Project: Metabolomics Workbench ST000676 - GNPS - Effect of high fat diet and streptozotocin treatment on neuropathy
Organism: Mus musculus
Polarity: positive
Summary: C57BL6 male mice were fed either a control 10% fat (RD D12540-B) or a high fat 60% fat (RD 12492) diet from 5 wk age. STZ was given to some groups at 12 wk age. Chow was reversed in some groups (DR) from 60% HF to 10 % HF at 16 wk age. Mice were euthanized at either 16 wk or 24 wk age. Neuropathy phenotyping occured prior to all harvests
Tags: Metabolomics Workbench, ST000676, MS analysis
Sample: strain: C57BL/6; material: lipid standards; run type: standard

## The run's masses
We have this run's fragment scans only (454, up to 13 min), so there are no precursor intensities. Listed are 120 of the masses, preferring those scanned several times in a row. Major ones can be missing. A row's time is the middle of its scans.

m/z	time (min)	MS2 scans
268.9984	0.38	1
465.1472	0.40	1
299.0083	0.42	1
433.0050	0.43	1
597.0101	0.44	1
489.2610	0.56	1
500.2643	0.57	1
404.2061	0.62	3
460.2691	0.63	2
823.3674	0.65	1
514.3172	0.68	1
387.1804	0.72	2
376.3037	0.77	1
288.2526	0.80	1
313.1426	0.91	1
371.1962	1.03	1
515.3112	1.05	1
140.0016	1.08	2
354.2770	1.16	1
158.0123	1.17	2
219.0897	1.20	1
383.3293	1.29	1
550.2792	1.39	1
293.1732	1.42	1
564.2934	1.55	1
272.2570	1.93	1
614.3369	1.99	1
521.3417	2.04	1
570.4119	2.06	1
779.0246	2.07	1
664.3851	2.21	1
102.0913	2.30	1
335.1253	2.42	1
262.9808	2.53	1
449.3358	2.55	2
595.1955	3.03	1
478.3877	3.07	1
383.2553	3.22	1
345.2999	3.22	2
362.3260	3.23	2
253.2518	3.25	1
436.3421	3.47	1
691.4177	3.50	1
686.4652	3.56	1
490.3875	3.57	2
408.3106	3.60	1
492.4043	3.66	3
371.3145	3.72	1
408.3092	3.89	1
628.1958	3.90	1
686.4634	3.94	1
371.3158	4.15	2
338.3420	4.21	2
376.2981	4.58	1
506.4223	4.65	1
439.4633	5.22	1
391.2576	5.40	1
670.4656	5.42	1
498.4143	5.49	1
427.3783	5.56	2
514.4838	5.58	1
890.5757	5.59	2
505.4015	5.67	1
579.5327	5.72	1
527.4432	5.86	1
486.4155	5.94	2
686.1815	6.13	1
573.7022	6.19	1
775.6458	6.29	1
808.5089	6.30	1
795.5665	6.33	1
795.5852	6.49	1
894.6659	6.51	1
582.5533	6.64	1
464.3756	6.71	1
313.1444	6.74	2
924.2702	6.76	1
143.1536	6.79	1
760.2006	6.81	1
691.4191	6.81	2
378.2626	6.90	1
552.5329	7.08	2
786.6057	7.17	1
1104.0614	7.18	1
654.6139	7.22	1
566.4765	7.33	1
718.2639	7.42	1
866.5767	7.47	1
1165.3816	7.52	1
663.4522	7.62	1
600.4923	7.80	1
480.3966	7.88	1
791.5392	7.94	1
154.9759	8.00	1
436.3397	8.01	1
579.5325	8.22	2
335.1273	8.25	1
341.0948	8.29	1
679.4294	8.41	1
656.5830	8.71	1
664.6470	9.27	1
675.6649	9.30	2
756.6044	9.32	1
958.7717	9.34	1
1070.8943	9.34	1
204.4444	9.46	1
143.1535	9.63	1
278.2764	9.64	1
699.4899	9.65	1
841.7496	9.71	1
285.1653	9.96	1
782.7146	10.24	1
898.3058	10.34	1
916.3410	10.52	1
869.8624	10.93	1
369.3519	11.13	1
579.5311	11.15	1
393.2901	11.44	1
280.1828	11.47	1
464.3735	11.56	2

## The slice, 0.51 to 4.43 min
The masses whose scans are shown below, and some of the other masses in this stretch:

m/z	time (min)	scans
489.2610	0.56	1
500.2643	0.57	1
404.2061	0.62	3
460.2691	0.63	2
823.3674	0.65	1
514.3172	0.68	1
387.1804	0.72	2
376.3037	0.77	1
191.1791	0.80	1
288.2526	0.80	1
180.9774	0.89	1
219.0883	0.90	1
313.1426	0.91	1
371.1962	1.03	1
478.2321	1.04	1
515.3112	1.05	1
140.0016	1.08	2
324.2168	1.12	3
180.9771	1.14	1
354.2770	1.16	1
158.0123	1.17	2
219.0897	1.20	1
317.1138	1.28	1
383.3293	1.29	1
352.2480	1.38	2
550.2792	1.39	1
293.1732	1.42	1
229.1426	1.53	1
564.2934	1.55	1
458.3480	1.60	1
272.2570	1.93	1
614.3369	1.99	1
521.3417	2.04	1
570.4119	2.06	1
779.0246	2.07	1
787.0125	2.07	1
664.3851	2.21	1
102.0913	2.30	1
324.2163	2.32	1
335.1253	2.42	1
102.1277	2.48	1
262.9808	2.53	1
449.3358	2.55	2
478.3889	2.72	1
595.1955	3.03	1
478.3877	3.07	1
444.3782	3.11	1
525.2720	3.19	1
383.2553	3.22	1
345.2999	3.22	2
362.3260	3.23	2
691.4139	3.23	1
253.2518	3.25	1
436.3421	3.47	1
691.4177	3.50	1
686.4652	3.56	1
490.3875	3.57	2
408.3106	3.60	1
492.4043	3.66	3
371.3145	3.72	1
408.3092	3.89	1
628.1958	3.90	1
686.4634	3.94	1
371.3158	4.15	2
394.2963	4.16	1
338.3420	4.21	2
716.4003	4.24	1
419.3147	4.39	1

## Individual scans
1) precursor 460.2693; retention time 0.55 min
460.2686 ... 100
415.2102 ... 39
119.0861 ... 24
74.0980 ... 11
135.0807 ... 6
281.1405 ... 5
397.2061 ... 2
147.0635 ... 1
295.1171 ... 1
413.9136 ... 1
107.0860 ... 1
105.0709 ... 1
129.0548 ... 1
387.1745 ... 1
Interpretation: Ion formula probably C26H38NO6+.
Annotated peaks: 119.0861 C9H11+; 135.0807 C9H11O+; 415.2102 C24H31O6+ (loss of C2H7N); 460.2686 C26H38NO6+ (precursor)

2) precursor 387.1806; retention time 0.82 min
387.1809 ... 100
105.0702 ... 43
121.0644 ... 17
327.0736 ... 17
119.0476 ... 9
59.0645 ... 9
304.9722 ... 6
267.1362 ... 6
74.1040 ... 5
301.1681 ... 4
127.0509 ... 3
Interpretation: [M+H]+ of C22H26O6; best candidate, uncertain: Cc1ccc(C2OC3COC(c4ccc(C)cc4)OC3C(C(O)CO)O2)cc1.
Annotated peaks: 105.0702 C8H9+; 119.0476 C8H7O+; 121.0644 C8H9O+; 267.1362 C18H19O2+; 387.1809 C22H27O6+ (precursor)
Ranked candidates for C22H26O6 [M+H]+: Cc1ccc(C2OC3COC(c4ccc(C)cc4)OC3C(C(O)CO)O2)cc1 (0.56); Cc1ccc(COC2OC3COC(c4ccc(C)cc4)OC3C(O)C2O)cc1 (0.05); none of these (0.39)

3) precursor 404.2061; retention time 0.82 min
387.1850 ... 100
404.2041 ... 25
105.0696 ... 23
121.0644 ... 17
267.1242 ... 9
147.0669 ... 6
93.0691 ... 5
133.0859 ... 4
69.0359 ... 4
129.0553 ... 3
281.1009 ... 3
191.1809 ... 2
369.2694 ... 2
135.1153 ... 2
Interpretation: Likely formula C22H26O6 ([M+NH4]+, ion C22H30NO6+).

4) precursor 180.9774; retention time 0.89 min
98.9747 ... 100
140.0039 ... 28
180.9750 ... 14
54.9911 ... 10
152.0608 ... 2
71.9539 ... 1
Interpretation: Reads as inorganic or metal-containing ion.

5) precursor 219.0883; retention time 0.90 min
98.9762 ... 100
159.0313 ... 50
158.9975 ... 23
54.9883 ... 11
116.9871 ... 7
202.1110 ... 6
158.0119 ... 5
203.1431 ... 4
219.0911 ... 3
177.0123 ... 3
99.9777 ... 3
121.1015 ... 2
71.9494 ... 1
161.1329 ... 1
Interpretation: Reads as metal adduct ion.

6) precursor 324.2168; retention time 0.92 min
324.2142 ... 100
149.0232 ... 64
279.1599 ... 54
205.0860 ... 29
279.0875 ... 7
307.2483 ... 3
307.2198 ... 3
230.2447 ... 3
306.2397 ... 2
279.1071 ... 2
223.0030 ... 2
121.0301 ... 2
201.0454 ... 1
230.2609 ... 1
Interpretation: The ion is C18H30NO4+. This scan alone may not settle the call.
Annotated peaks: 149.0232 C8H5O3+; 279.1599 C16H23O4+ (loss of C2H7N); 324.2142 C18H30NO4+ (precursor)

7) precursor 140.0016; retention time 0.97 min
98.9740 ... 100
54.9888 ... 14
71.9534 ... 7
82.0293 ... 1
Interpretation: Reads as inorganic or metal-containing ion.

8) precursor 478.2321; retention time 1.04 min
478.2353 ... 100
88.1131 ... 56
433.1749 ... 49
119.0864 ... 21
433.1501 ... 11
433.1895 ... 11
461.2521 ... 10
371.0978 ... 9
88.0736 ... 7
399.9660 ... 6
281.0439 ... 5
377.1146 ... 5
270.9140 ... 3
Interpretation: Neutral losses: C2H7N to 433.1749. By mass alone: 88.1131 C5H14N+. No formula scored well. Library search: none.

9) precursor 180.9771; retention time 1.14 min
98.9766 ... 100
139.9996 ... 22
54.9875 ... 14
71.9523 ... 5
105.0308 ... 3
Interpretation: Reads as inorganic or metal-containing ion.

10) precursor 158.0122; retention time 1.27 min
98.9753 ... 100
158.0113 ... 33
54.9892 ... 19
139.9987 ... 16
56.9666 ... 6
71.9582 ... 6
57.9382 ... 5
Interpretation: Reads as inorganic or metal-containing ion. This scan alone may not settle the call.

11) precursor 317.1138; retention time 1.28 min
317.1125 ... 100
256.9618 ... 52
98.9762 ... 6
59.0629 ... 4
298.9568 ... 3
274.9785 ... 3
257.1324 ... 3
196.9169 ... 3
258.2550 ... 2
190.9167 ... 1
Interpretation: Ion formula probably C14H22O6P+. Possibly formed in the source.

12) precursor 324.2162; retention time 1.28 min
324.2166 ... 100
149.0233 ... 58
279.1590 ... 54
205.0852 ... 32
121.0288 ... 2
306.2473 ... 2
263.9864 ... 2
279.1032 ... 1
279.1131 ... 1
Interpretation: The ion is C18H30NO4+. This scan alone may not settle the call.
Annotated peaks: 149.0233 C8H5O3+; 279.1590 C16H23O4+ (loss of C2H7N); 324.2166 C18H30NO4+ (precursor)

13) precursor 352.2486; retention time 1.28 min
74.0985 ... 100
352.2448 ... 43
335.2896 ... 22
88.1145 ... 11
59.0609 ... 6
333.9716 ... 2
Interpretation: The ion is C20H34NO4+. This scan alone may not settle the call. Some main peaks are unassigned, so the spectrum may be mixed.

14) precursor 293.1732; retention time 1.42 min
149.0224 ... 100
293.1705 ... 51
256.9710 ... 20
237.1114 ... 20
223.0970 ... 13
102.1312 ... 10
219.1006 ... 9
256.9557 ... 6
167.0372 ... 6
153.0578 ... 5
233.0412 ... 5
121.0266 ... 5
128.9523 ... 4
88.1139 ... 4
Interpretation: Likely formula C17H24O4 ([M+H]+, ion C17H25O4+). Class: Benzene and substituted derivatives.
Annotated peaks: 121.0266 C7H5O2+; 149.0224 C8H5O3+; 219.1006 C13H15O3+ (loss of C4H10O); 223.0970 C12H15O4+ (loss of C5H10); 237.1114 C13H17O4+ (loss of C4H8)
Ranked candidates for C17H24O4 [M+H]+: 1-O-butyl 2-O-pentyl benzene-1,2-dicarboxylate, CCCCCOC(=O)c1ccccc1C(=O)OCCCC (0.05); monoisononyl phthalate, CC(C)CCCCCCOC(=O)c1ccccc1C(=O)O (0.04); 2-nonoxycarbonylbenzoic acid, CCCCCCCCCOC(=O)c1ccccc1C(=O)O (0.03); none of these (0.88)

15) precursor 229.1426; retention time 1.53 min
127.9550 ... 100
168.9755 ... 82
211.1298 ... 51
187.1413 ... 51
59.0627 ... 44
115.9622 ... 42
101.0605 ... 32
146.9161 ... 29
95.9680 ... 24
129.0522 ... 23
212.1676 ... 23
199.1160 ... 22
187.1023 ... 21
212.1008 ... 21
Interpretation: Ion formula probably C12H21O4+. The call may need more than this one scan.

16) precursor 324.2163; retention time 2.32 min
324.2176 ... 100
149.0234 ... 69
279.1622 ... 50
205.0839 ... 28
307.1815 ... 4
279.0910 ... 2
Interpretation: The ion is C18H30NO4+. This scan alone may not settle the call.

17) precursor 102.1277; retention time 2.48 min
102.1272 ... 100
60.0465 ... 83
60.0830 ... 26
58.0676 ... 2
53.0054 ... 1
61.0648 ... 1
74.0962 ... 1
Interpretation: Ion formula probably C6H16N+.

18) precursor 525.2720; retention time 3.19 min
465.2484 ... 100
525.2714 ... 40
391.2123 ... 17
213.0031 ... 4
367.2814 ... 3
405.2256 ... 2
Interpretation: Neutral losses: C2H4O2 to 465.2484. Candidate ion formulas, none certain: C27H41O10+ 0.08. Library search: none.

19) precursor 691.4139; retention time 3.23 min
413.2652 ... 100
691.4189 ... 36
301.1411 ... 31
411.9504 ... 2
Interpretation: Ion formula probably C40H60NaO8+. This scan alone may not settle the call.

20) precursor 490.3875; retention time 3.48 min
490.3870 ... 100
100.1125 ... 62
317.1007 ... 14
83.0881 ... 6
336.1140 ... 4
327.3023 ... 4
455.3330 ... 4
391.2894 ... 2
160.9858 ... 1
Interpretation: Likely formula C30H51NO4 ([M+H]+, ion C30H52NO4+). Class: Steroids and steroid derivatives. This scan alone may not settle the call.
Annotated peaks: 100.1125 C6H14N+; 327.3023 C24H39+; 490.3870 C30H52NO4+ (precursor)

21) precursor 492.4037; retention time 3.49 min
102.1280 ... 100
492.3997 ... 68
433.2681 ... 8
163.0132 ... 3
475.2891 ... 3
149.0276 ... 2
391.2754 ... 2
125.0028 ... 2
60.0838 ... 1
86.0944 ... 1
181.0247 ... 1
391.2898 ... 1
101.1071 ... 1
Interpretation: Ion formula probably C30H54NO4+. This scan alone may not settle the call.
Annotated peaks: 102.1280 C6H16N+; 492.3997 C30H54NO4+ (precursor)

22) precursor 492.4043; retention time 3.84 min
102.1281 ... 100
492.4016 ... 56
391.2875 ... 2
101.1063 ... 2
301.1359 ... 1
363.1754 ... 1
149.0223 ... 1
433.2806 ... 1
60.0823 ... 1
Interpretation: Ion formula probably C30H54NO4+.

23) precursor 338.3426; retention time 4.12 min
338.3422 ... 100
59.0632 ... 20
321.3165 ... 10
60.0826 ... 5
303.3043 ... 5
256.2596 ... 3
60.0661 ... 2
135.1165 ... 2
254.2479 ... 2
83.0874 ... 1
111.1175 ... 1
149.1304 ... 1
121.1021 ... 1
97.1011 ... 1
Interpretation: The ion is C22H44NO+.

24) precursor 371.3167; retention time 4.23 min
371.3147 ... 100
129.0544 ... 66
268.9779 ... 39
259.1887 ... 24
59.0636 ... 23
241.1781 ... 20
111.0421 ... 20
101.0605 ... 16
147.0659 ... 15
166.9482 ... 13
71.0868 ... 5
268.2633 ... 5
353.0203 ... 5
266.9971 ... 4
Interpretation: The ion is C22H43O4+. This scan alone may not settle the call.
Annotated peaks: 71.0868 C5H11+; 101.0605 C5H9O2+; 129.0544 C6H9O3+; 147.0659 C6H11O4+; 241.1781 C14H25O3+; 259.1887 C14H27O4+; 371.3147 C22H43O4+ (precursor)

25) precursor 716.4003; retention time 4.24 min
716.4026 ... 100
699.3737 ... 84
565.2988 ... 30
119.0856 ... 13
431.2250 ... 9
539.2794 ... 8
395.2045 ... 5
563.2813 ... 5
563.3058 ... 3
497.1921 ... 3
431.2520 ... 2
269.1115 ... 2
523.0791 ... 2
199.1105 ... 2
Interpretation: Neutral losses: NH3 to 699.3737. By mass alone: 119.0856 C9H11+. Candidate ion formulas, none certain: C45H54N3O5+ 0.11. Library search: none.

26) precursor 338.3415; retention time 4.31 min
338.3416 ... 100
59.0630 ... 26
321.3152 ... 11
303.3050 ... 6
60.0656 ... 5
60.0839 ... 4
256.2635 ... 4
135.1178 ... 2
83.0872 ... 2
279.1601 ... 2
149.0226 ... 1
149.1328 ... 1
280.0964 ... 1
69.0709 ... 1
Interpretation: The ion is C22H44NO+.

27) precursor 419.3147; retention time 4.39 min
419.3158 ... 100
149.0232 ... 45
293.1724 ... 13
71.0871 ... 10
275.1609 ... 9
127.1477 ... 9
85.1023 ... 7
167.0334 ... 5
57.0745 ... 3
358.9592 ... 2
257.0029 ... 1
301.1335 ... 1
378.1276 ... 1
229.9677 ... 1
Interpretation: Likely Diisononyl phthalate, CC(C)CCCCCCOC(=O)c1ccccc1C(=O)OCCCCCCC(C)C or a close isomer (C26H42O4, [M+H]+). Class: Benzene and substituted derivatives.
Annotated peaks: 71.0871 C5H11+; 85.1023 C6H13+; 127.1477 C9H19+; 149.0232 C8H5O3+; 167.0334 C8H7O4+; 275.1609 C17H23O3+; 293.1724 C17H25O4+; 419.3158 C26H43O4+ (precursor)

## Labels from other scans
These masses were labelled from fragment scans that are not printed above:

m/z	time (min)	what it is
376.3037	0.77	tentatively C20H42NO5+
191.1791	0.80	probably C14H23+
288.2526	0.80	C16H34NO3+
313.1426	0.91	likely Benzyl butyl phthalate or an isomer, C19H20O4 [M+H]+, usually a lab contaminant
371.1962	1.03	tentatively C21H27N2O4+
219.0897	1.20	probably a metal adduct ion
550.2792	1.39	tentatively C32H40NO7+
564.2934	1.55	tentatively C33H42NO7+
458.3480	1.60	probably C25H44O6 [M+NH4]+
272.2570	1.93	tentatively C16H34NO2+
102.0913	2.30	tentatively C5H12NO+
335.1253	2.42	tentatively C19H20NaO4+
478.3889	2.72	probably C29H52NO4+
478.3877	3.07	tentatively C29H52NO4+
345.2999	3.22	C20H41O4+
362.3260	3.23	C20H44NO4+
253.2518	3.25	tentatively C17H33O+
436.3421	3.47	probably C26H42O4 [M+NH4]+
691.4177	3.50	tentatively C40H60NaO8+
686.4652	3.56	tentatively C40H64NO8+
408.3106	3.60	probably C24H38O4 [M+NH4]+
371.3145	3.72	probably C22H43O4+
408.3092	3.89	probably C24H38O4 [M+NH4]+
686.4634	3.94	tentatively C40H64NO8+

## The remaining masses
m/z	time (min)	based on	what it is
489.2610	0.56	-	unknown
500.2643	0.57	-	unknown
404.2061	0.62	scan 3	probably C22H26O6 [M+NH4]+
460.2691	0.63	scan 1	tentatively C26H38NO6+
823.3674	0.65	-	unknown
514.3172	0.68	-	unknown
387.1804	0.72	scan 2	tentatively Cc1ccc(C2OC3COC(c4ccc(C)cc4)OC3C(C(O)CO)O2)cc1, C22H26O6 [M+H]+
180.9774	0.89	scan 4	probably an inorganic or metal-containing ion
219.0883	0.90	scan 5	probably a metal adduct ion
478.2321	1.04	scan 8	unknown
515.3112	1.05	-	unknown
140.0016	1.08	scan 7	probably an inorganic or metal-containing ion
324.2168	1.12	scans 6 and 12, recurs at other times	probably C18H30NO4+ (perhaps background, or a peak's tail)
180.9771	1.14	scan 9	probably an inorganic or metal-containing ion
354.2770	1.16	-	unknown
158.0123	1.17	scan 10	probably an inorganic or metal-containing ion
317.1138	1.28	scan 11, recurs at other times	tentatively C14H22O6P+ (perhaps background, or a peak's tail)
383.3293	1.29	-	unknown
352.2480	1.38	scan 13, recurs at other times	probably C20H34NO4+ (the spectrum may be mixed) (perhaps background, or a peak's tail)
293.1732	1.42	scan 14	probably C17H24O4 [M+H]+
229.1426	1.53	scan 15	tentatively C12H21O4+
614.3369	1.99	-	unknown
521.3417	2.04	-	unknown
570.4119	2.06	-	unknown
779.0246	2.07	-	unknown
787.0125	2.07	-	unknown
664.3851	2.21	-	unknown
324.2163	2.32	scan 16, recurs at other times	probably C18H30NO4+ (perhaps background, or a peak's tail)
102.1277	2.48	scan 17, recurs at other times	tentatively C6H16N+ (perhaps background, or a peak's tail)
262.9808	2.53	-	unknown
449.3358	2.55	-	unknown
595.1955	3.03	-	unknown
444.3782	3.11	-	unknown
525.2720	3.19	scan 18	unknown
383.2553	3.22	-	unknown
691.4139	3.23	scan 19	tentatively C40H60NaO8+
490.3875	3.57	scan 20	probably C30H51NO4 [M+H]+
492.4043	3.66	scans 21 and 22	tentatively C30H54NO4+
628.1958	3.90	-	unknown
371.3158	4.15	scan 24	probably C22H43O4+
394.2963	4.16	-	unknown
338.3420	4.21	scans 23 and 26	probably C22H44NO+
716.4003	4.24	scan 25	unknown
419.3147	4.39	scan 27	likely Diisononyl phthalate or an isomer, C26H42O4 [M+H]+, usually a lab contaminant